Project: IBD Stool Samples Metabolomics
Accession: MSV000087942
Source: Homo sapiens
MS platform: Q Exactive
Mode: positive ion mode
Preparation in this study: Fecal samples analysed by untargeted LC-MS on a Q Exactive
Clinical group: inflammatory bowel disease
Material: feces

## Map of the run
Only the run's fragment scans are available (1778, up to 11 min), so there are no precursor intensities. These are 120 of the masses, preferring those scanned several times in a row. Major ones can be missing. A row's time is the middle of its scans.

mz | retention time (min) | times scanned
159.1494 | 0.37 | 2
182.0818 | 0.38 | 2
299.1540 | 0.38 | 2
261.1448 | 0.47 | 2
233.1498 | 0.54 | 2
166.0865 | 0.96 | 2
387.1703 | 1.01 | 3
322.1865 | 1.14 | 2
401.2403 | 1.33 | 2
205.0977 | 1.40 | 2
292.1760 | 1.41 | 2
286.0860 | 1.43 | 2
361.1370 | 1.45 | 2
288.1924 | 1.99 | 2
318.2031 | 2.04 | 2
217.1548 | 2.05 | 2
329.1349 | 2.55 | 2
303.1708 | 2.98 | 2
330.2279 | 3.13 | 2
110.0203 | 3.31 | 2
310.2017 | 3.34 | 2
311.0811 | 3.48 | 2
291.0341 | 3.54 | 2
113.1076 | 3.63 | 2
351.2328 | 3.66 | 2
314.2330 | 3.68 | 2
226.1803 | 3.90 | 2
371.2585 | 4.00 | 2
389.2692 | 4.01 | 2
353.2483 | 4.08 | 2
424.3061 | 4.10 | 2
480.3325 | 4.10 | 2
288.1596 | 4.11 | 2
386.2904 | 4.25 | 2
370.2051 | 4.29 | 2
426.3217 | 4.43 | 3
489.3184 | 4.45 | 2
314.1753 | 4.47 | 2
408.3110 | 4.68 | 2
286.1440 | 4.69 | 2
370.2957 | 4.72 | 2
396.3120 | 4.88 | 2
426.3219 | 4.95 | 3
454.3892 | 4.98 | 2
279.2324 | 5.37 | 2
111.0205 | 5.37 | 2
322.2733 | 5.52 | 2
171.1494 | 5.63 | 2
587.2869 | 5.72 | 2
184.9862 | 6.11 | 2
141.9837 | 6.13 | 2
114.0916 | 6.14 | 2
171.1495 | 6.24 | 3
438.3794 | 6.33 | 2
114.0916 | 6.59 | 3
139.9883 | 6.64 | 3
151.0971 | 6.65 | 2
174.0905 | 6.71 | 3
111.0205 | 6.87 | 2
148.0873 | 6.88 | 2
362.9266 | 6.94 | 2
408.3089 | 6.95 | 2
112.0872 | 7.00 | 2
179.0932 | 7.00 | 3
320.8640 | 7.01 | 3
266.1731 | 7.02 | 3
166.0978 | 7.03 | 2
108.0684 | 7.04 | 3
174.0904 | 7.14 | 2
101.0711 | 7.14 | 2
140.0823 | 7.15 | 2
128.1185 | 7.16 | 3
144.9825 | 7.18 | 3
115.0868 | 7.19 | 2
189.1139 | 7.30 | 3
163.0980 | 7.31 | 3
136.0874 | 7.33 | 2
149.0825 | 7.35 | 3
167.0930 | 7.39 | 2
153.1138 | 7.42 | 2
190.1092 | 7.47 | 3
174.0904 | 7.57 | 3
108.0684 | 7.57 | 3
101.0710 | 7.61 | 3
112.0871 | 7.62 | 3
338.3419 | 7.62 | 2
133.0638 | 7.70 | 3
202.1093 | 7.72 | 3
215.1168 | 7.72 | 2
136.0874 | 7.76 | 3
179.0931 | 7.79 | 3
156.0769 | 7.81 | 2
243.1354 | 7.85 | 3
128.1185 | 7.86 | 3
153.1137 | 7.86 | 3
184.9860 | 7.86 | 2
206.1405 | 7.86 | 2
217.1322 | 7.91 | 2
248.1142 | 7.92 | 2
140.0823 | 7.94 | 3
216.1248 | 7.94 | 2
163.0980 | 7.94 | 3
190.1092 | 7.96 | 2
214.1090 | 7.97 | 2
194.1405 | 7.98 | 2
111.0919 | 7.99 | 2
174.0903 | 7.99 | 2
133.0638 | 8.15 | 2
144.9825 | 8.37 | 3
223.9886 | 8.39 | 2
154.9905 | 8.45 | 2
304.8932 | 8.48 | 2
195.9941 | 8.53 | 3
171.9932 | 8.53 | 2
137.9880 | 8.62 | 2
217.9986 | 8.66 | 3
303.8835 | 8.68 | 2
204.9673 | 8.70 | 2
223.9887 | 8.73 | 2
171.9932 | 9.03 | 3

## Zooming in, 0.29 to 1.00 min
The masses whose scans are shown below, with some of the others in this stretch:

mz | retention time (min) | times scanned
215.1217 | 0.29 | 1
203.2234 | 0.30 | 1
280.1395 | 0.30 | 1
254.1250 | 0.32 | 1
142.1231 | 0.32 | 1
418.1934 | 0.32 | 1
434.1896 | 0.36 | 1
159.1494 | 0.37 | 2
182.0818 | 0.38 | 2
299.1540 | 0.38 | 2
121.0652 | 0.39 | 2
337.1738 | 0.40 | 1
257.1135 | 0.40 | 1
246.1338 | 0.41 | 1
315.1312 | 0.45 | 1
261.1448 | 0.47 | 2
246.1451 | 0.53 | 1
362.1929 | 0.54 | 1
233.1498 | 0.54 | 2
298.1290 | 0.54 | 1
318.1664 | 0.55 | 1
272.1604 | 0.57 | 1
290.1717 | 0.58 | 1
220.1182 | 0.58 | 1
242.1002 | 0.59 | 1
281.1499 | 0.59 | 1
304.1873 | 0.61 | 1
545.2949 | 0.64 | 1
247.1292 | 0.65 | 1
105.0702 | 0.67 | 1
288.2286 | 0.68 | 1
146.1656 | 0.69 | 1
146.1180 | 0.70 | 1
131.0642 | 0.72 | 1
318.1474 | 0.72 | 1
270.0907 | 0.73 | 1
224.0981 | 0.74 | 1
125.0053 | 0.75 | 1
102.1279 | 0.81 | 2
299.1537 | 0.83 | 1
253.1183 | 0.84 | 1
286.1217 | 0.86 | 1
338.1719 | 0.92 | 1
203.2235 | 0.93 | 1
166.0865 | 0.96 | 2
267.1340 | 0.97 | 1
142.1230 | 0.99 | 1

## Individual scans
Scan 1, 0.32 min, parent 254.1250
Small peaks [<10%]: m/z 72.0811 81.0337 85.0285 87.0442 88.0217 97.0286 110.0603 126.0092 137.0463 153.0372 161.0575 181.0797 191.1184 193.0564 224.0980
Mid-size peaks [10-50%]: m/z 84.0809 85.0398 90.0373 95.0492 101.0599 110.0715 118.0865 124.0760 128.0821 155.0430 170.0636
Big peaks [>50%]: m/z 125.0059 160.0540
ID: Low-mass fragments fit 137.0463 C5H5N4O+, 128.0821 C5H10N3O+, 124.0760 C7H10NO+, 118.0865 C5H12NO2+, 110.0715 C5H8N3+, 110.0603 C6H8NO+, 101.0599 C5H9O2+, 95.0492 C6H7O+, 87.0442 C4H7O2+, 85.0398 C3H5N2O+, 84.0809 C5H10N+, 81.0337 C5H5O+.

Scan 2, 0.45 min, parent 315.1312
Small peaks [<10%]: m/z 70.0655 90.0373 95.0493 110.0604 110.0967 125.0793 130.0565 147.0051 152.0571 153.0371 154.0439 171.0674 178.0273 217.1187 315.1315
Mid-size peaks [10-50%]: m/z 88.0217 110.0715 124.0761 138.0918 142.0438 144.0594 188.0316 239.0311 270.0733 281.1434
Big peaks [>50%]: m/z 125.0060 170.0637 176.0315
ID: Ion formula probably C15H20N2NaO4+. This ion alone may not settle the call. Much of the strong signal is not assigned to this ion.

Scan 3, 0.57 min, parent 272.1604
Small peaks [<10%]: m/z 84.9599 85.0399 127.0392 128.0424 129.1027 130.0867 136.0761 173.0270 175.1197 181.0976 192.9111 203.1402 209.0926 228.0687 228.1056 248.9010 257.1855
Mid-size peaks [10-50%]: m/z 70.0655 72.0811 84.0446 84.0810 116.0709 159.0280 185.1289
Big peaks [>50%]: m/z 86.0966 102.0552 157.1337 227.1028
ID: Ion C12H22N3O4+, likely [M+H]+ of C12H21N3O4; structure open.
Annotated peaks: m/z 70.0655 C4H8N+; m/z 72.0811 C4H10N+; m/z 84.0446 C4H6NO+; m/z 84.0810 C5H10N+; m/z 85.0399 C3H5N2O+; m/z 86.0966 C5H12N+; m/z 102.0552 C4H8NO2+; m/z 116.0709 C5H10NO2+; m/z 127.0392 C6H7O3+; m/z 129.1027 C6H13N2O+; m/z 130.0867 C6H12NO2+; m/z 136.0761 C8H10NO+; m/z 157.1337 C8H17N2O+; m/z 159.0280 C4H5N3O4+•; m/z 181.0976 C9H13N2O2+; m/z 185.1289 C9H17N2O2+; m/z 203.1402 C9H19N2O3+; m/z 209.0926 C10H13N2O3+; m/z 227.1028 C10H15N2O4+

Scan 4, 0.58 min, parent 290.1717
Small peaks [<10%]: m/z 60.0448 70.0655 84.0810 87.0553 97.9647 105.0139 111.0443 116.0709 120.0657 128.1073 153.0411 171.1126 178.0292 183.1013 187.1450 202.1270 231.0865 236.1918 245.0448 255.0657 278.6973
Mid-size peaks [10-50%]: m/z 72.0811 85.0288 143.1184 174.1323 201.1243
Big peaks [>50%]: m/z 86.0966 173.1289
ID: Ion C12H24N3O5+, likely [M+H]+ of C12H23N3O5; structure open.
Possible structures for C12H23N3O5 [M+H]+ (probability): Leu-Ser-Ala, CC(C)CC(N)C(=O)NC(CO)C(=O)NC(C)C(=O)O, p=8%; Ser-Leu-Ala, CC(C)CC(NC(=O)C(N)CO)C(=O)NC(C)C(=O)O, p=7%; Gly-Leu-Thr, CC(C)CC(NC(=O)CN)C(=O)NC(C(=O)O)C(C)O, p=6%; something else, p=79%
Annotated peaks: m/z 60.0448 C2H6NO+; m/z 70.0655 C4H8N+; m/z 72.0811 C4H10N+; m/z 84.0810 C5H10N+; m/z 85.0288 C4H5O2+; m/z 86.0966 C5H12N+; m/z 87.0553 C3H7N2O+; m/z 111.0443 C6H7O2+; m/z 116.0709 C5H10NO2+; m/z 120.0657 C4H10NO3+; m/z 128.1073 C7H14NO+; m/z 143.1184 C7H15N2O+; m/z 171.1126 C8H15N2O2+; m/z 173.1289 C8H17N2O2+; m/z 183.1013 C10H15O3+; m/z 187.1450 C9H19N2O2+; m/z 201.1243 C9H17N2O3+

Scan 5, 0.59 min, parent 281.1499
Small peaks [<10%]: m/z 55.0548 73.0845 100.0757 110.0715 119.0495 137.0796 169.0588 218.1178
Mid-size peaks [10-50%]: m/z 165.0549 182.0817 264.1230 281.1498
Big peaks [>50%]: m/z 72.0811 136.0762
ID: Tentative: Val-Tyr (C14H20N2O4, [M+H]+), CC(C)C(N)C(=O)NC(Cc1ccc(O)cc1)C(=O)O, or a close isomer. Could also be Tyrosyl-Valine (CC(C)C(NC(=O)C(N)Cc1ccc(O)cc1)C(=O)O). Compound class: Organic acids and derivatives > Carboxylic acids and derivatives.
Annotated peaks: m/z 55.0548 C4H7+; m/z 72.0811 C4H10N+; m/z 119.0495 C8H7O+; m/z 136.0762 C8H10NO+; m/z 165.0549 C9H9O3+; m/z 182.0817 C9H12NO3+; m/z 281.1498 C14H21N2O4+ (precursor)

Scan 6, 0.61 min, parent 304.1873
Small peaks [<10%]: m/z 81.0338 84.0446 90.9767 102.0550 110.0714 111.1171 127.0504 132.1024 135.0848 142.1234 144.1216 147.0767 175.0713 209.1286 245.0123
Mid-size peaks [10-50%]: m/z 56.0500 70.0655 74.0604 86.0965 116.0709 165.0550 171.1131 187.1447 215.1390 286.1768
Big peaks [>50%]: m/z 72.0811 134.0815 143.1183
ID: Ion C13H26N3O5+, likely [M+H]+ of C13H25N3O5; structure open.
Annotated peaks: m/z 56.0500 C3H6N+; m/z 70.0655 C4H8N+; m/z 72.0811 C4H10N+; m/z 74.0604 C3H8NO+; m/z 81.0338 C5H5O+; m/z 84.0446 C4H6NO+; m/z 86.0965 C5H12N+; m/z 102.0550 C4H8NO2+; m/z 110.0714 C5H8N3+; m/z 111.1171 C8H15+; m/z 116.0709 C5H10NO2+; m/z 127.0504 C5H7N2O2+; m/z 132.1024 C6H14NO2+; m/z 134.0815 C5H12NO3+; m/z 142.1234 C8H16NO+; m/z 143.1183 C7H15N2O+; m/z 147.0767 C5H11N2O3+; m/z 165.0550 C9H9O3+; m/z 171.1131 C8H15N2O2+; m/z 175.0713 C6H11N2O4+; m/z 187.1447 C9H19N2O2+; m/z 209.1286 C11H17N2O2+; m/z 215.1390 C10H19N2O3+; m/z 286.1768 C13H24N3O4+

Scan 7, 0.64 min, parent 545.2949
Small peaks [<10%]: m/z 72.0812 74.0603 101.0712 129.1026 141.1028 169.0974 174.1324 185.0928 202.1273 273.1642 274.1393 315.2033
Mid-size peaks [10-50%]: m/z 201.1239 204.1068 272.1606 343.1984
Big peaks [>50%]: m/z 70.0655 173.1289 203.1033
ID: Ion C23H41N6O9+, likely [M+H]+ of C23H40N6O9; structure open. Likely class: Polypeptides.
Possible structures for C23H40N6O9 [M+H]+ (probability): CC(NC(=O)C(NC(=O)C(N)C(C)O)C(C)C)C(=O)NC(C)C(=O)N1CCCC1C(=O)NC(CO)C(=O)O, p=46%; something else, p=54%
Annotated peaks: m/z 70.0655 C4H8N+; m/z 72.0812 C4H10N+; m/z 74.0603 C3H8NO+; m/z 101.0712 C4H9N2O+; m/z 169.0974 C8H13N2O2+; m/z 173.1289 C8H17N2O2+; m/z 201.1239 C9H17N2O3+; m/z 203.1033 C8H15N2O4+; m/z 272.1606 C12H22N3O4+; m/z 315.2033 C14H27N4O4+; m/z 343.1984 C15H27N4O5+

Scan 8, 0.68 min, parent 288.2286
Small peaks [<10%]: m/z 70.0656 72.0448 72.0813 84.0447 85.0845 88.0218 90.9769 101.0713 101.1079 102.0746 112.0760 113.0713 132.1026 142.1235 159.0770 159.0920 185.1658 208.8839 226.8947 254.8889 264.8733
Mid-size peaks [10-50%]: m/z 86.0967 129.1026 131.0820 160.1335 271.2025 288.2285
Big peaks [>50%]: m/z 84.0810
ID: Ion C14H30N3O3+, likely [M+H]+ of C14H29N3O3; structure open. Likely class: Carboxylic acids and derivatives.
Possible structures for C14H29N3O3 [M+H]+ (probability): CCOC(=O)C(CC(C)C)NC(=O)C(N)CCCCN, p=16%; NCCCCC(N)C(=O)NCCCCCCCC(=O)O (in silico), p=9%; 2-amino-6-(8-aminooctanoylamino)hexanoic acid, NCCCCCCCC(=O)NCCCCC(N)C(=O)O, p=5%; 6-amino-2-(8-aminooctanoylamino)hexanoic acid, NCCCCCCCC(=O)NC(CCCCN)C(=O)O, p=4%; something else, p=66%
Annotated peaks: m/z 70.0656 C4H8N+; m/z 72.0448 C3H6NO+; m/z 72.0813 C4H10N+; m/z 84.0447 C4H6NO+; m/z 84.0810 C5H10N+; m/z 86.0967 C5H12N+; m/z 101.0713 C4H9N2O+; m/z 101.1079 C5H13N2+; m/z 112.0760 C6H10NO+; m/z 129.1026 C6H13N2O+; m/z 131.0820 C5H11N2O2+; m/z 132.1026 C6H14NO2+; m/z 142.1235 C8H16NO+; m/z 159.0770 C6H11N2O3+; m/z 160.1335 C8H18NO2+; m/z 185.1658 C10H21N2O+; m/z 271.2025 C14H27N2O3+; m/z 288.2285 C14H30N3O3+ (precursor)

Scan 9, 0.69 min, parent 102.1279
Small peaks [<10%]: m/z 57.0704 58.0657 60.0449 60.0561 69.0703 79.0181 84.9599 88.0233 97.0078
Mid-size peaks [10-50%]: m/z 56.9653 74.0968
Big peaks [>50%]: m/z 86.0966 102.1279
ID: Ion C6H16N+, likely [M+H]+ of C6H15N; structure open. Likely class: Organonitrogen compounds.
Possible structures for C6H15N [M+H]+ (probability): Triethylamine, CCN(CC)CC, p=41%; N,N-dimethylbutylamine, CCCCN(C)C, p=6%; hexylamine, CCCCCCN, p=4%; something else, p=49%
Annotated peaks: m/z 57.0704 C4H9+; m/z 58.0657 C3H8N+; m/z 74.0968 C4H12N+; m/z 86.0966 C5H12N+; m/z 102.1279 C6H16N+ (precursor)

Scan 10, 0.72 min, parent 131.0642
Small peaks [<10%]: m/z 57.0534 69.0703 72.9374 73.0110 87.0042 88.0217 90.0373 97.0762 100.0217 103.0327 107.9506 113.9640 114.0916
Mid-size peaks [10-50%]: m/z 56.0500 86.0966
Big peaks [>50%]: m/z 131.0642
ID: Ion C5H11N2S+, likely [M+H]+ of C5H10N2S; structure open.
Annotated peaks: m/z 56.0500 C3H6N+; m/z 88.0217 C3H6NS+; m/z 90.0373 C3H8NS+; m/z 100.0217 C4H6NS+; m/z 131.0642 C5H11N2S+ (precursor)

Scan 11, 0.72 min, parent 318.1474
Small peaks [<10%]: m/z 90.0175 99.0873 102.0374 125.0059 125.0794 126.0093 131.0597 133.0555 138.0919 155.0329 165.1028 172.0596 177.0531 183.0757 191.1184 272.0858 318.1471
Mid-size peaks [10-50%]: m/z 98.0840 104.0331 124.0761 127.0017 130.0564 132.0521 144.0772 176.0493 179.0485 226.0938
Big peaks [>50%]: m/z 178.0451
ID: Low-mass fragments fit 165.1028 C9H13N2O+, 144.0772 C5H10N3O2+, 138.0919 C8H12NO+, 124.0761 C7H10NO+.

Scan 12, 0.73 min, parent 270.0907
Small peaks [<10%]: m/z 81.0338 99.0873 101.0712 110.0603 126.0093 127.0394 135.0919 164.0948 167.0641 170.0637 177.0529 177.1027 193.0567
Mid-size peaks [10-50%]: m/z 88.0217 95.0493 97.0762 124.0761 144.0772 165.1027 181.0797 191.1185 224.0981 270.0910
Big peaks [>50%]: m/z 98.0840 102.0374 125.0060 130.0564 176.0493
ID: Ion C11H16N3O3S+, likely [M+H]+ of C11H15N3O3S; structure open.
Annotated peaks: m/z 81.0338 C5H5O+; m/z 88.0217 C3H6NS+; m/z 95.0493 C6H7O+; m/z 97.0762 C5H9N2+; m/z 101.0712 C4H9N2O+; m/z 102.0374 C4H8NS+; m/z 110.0603 C6H8NO+; m/z 124.0761 C7H10NO+; m/z 125.0060 C6H5OS+; m/z 127.0394 C6H7O3+; m/z 135.0919 C8H11N2+; m/z 144.0772 C5H10N3O2+; m/z 165.1027 C9H13N2O+; m/z 167.0641 C8H11N2S+; m/z 170.0637 C8H12NOS+; m/z 176.0493 C5H10N3O2S+; m/z 177.1027 C10H13N2O+; m/z 181.0797 C9H13N2S+; m/z 191.1185 C11H15N2O+; m/z 270.0910 C11H16N3O3S+ (precursor)

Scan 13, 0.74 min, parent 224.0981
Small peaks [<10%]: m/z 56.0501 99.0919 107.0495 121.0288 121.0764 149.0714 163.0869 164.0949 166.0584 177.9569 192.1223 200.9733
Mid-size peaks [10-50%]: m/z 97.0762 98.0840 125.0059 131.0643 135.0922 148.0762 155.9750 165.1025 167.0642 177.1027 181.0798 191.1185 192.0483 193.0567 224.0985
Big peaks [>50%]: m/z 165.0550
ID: Neutral losses: CH5N to 193.0567. Low-mass fragments fit 165.1025 C9H13N2O+, 135.0922 C8H11N2+, 121.0764 C7H9N2+, 97.0762 C5H9N2+.

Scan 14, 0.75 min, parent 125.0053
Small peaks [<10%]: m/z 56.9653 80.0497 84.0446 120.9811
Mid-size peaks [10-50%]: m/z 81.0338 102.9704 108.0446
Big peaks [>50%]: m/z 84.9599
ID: No confident match or formula.

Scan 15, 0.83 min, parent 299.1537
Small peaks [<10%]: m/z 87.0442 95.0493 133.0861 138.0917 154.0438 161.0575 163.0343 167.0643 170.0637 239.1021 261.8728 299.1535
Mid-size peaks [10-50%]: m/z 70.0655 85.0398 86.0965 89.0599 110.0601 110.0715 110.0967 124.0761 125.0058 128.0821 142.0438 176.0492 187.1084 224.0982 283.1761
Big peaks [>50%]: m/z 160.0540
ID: Ion C13H23N4O2S+, likely [M+H]+ of C13H22N4O2S; structure open. Likely class: Organonitrogen compounds.
Annotated peaks: m/z 70.0655 C4H8N+; m/z 85.0398 C3H5N2O+; m/z 86.0965 C5H12N+; m/z 87.0442 C4H7O2+; m/z 95.0493 C6H7O+; m/z 110.0601 C6H8NO+; m/z 110.0715 C5H8N3+; m/z 110.0967 C7H12N+; m/z 124.0761 C7H10NO+; m/z 125.0058 C6H5OS+; m/z 128.0821 C5H10N3O+; m/z 138.0917 C8H12NO+; m/z 142.0438 C5H8N3S+; m/z 154.0438 C6H8N3S+; m/z 160.0540 C5H10N3OS+; m/z 167.0643 C8H11N2S+; m/z 170.0637 C8H12NOS+; m/z 176.0492 C5H10N3O2S+; m/z 224.0982 C11H16N2OS+•; m/z 299.1535 C13H23N4O2S+ (precursor)

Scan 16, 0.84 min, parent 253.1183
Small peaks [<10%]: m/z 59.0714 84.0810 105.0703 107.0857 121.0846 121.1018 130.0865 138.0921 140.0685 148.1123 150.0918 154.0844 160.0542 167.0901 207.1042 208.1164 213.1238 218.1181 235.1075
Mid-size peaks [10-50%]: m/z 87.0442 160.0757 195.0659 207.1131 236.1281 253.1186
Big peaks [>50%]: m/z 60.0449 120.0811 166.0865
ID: Formula C12H16N2O4, ion [M+H]+. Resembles Ser-phe (C(=O)(O)C(Cc1ccccc1)NC(=O)C(N)CO) but not peak for peak; possibly an isomer.
Annotated peaks: m/z 60.0449 C2H6NO+; m/z 84.0810 C5H10N+; m/z 105.0703 C8H9+; m/z 120.0811 C8H10N+; m/z 130.0865 C6H12NO2+; m/z 150.0918 C9H12NO+; m/z 166.0865 C9H12NO2+; m/z 207.1131 C11H15N2O2+; m/z 235.1075 C12H15N2O3+; m/z 253.1186 C12H17N2O4+ (precursor)

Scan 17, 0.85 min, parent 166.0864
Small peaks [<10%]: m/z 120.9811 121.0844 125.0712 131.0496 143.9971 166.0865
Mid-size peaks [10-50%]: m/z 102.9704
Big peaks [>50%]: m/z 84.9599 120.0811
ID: Composition C9H12NO2+; not identified further. Possibly formed in the source.
Annotated peaks: m/z 120.0811 C8H10N+; m/z 166.0865 C9H12NO2+ (precursor)

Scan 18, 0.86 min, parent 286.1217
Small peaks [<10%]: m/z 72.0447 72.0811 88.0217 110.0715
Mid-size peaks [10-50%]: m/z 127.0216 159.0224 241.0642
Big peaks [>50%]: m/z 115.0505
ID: Ion formula probably C12H20N3O3S+.
Annotated peaks: m/z 72.0447 C3H6NO+; m/z 72.0811 C4H10N+; m/z 88.0217 C3H6NS+; m/z 115.0505 C4H7N2O2+; m/z 127.0216 C6H7OS+; m/z 159.0224 C5H7N2O2S+; m/z 241.0642 C10H13N2O3S+

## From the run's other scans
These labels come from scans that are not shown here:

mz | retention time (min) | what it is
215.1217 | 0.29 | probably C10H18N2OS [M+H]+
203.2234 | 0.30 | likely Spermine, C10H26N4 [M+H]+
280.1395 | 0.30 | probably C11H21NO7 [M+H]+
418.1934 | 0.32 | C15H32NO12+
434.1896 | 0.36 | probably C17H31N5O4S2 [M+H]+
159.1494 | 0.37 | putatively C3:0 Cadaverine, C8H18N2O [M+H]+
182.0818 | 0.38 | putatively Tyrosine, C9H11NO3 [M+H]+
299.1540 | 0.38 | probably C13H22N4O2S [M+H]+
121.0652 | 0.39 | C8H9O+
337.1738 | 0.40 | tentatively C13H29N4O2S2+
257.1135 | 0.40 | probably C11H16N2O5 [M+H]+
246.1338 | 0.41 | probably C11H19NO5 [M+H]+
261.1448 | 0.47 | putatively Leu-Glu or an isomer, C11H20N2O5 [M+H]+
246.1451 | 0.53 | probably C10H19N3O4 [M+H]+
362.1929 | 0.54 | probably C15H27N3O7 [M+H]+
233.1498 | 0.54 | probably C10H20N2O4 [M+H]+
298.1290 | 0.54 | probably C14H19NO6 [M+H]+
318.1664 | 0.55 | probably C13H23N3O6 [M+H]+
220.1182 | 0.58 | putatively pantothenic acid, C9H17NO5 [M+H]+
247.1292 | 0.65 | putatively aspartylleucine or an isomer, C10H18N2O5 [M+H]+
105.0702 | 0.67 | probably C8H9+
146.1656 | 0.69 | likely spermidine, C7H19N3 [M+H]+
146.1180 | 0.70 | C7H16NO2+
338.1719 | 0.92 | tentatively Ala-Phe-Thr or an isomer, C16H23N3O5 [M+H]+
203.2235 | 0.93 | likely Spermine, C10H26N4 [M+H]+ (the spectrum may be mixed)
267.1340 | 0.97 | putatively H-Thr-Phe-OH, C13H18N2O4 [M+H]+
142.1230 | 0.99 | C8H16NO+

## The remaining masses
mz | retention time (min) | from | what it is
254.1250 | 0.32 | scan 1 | no label
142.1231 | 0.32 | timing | probably [M+H-NH3]+ of the molecule that gives 159.1494 (putatively C3:0 Cadaverine)
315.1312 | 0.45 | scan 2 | tentatively C15H20N2NaO4+ (the spectrum may be mixed)
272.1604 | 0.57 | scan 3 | probably C12H21N3O4 [M+H]+
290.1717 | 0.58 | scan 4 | probably C12H23N3O5 [M+H]+
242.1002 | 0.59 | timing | probably [M+Na]+ of the molecule that gives 220.1182 (putatively pantothenic acid)
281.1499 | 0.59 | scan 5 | tentatively Val-Tyr or an isomer, C14H20N2O4 [M+H]+
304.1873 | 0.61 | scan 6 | probably C13H25N3O5 [M+H]+
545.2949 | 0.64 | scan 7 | probably C23H40N6O9 [M+H]+
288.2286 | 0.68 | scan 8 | probably C14H29N3O3 [M+H]+
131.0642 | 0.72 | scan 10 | probably C5H10N2S [M+H]+
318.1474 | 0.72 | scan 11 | no label
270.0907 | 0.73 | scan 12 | probably C11H15N3O3S [M+H]+
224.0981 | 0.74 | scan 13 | no label
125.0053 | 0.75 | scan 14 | no label
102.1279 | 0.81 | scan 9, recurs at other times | probably C6H15N [M+H]+ (perhaps background, or a peak's tail)
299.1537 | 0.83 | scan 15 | probably C13H22N4O2S [M+H]+
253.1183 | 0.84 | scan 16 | tentatively Ser-phe or an isomer, C12H16N2O4 [M+H]+
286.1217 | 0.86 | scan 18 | tentatively C12H20N3O3S+
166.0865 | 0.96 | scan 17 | C9H12NO2+

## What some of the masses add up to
- At 0.37 min, 2 masses probably come from one molecule, putatively C3:0 Cadaverine (C8H18N2O): 159.1494 [M+H]+ and 142.1231 [M+H-NH3]+.
- At 0.58 min, 2 masses probably come from one molecule, putatively pantothenic acid (C9H17NO5): 220.1182 [M+H]+ and 242.1002 [M+Na]+.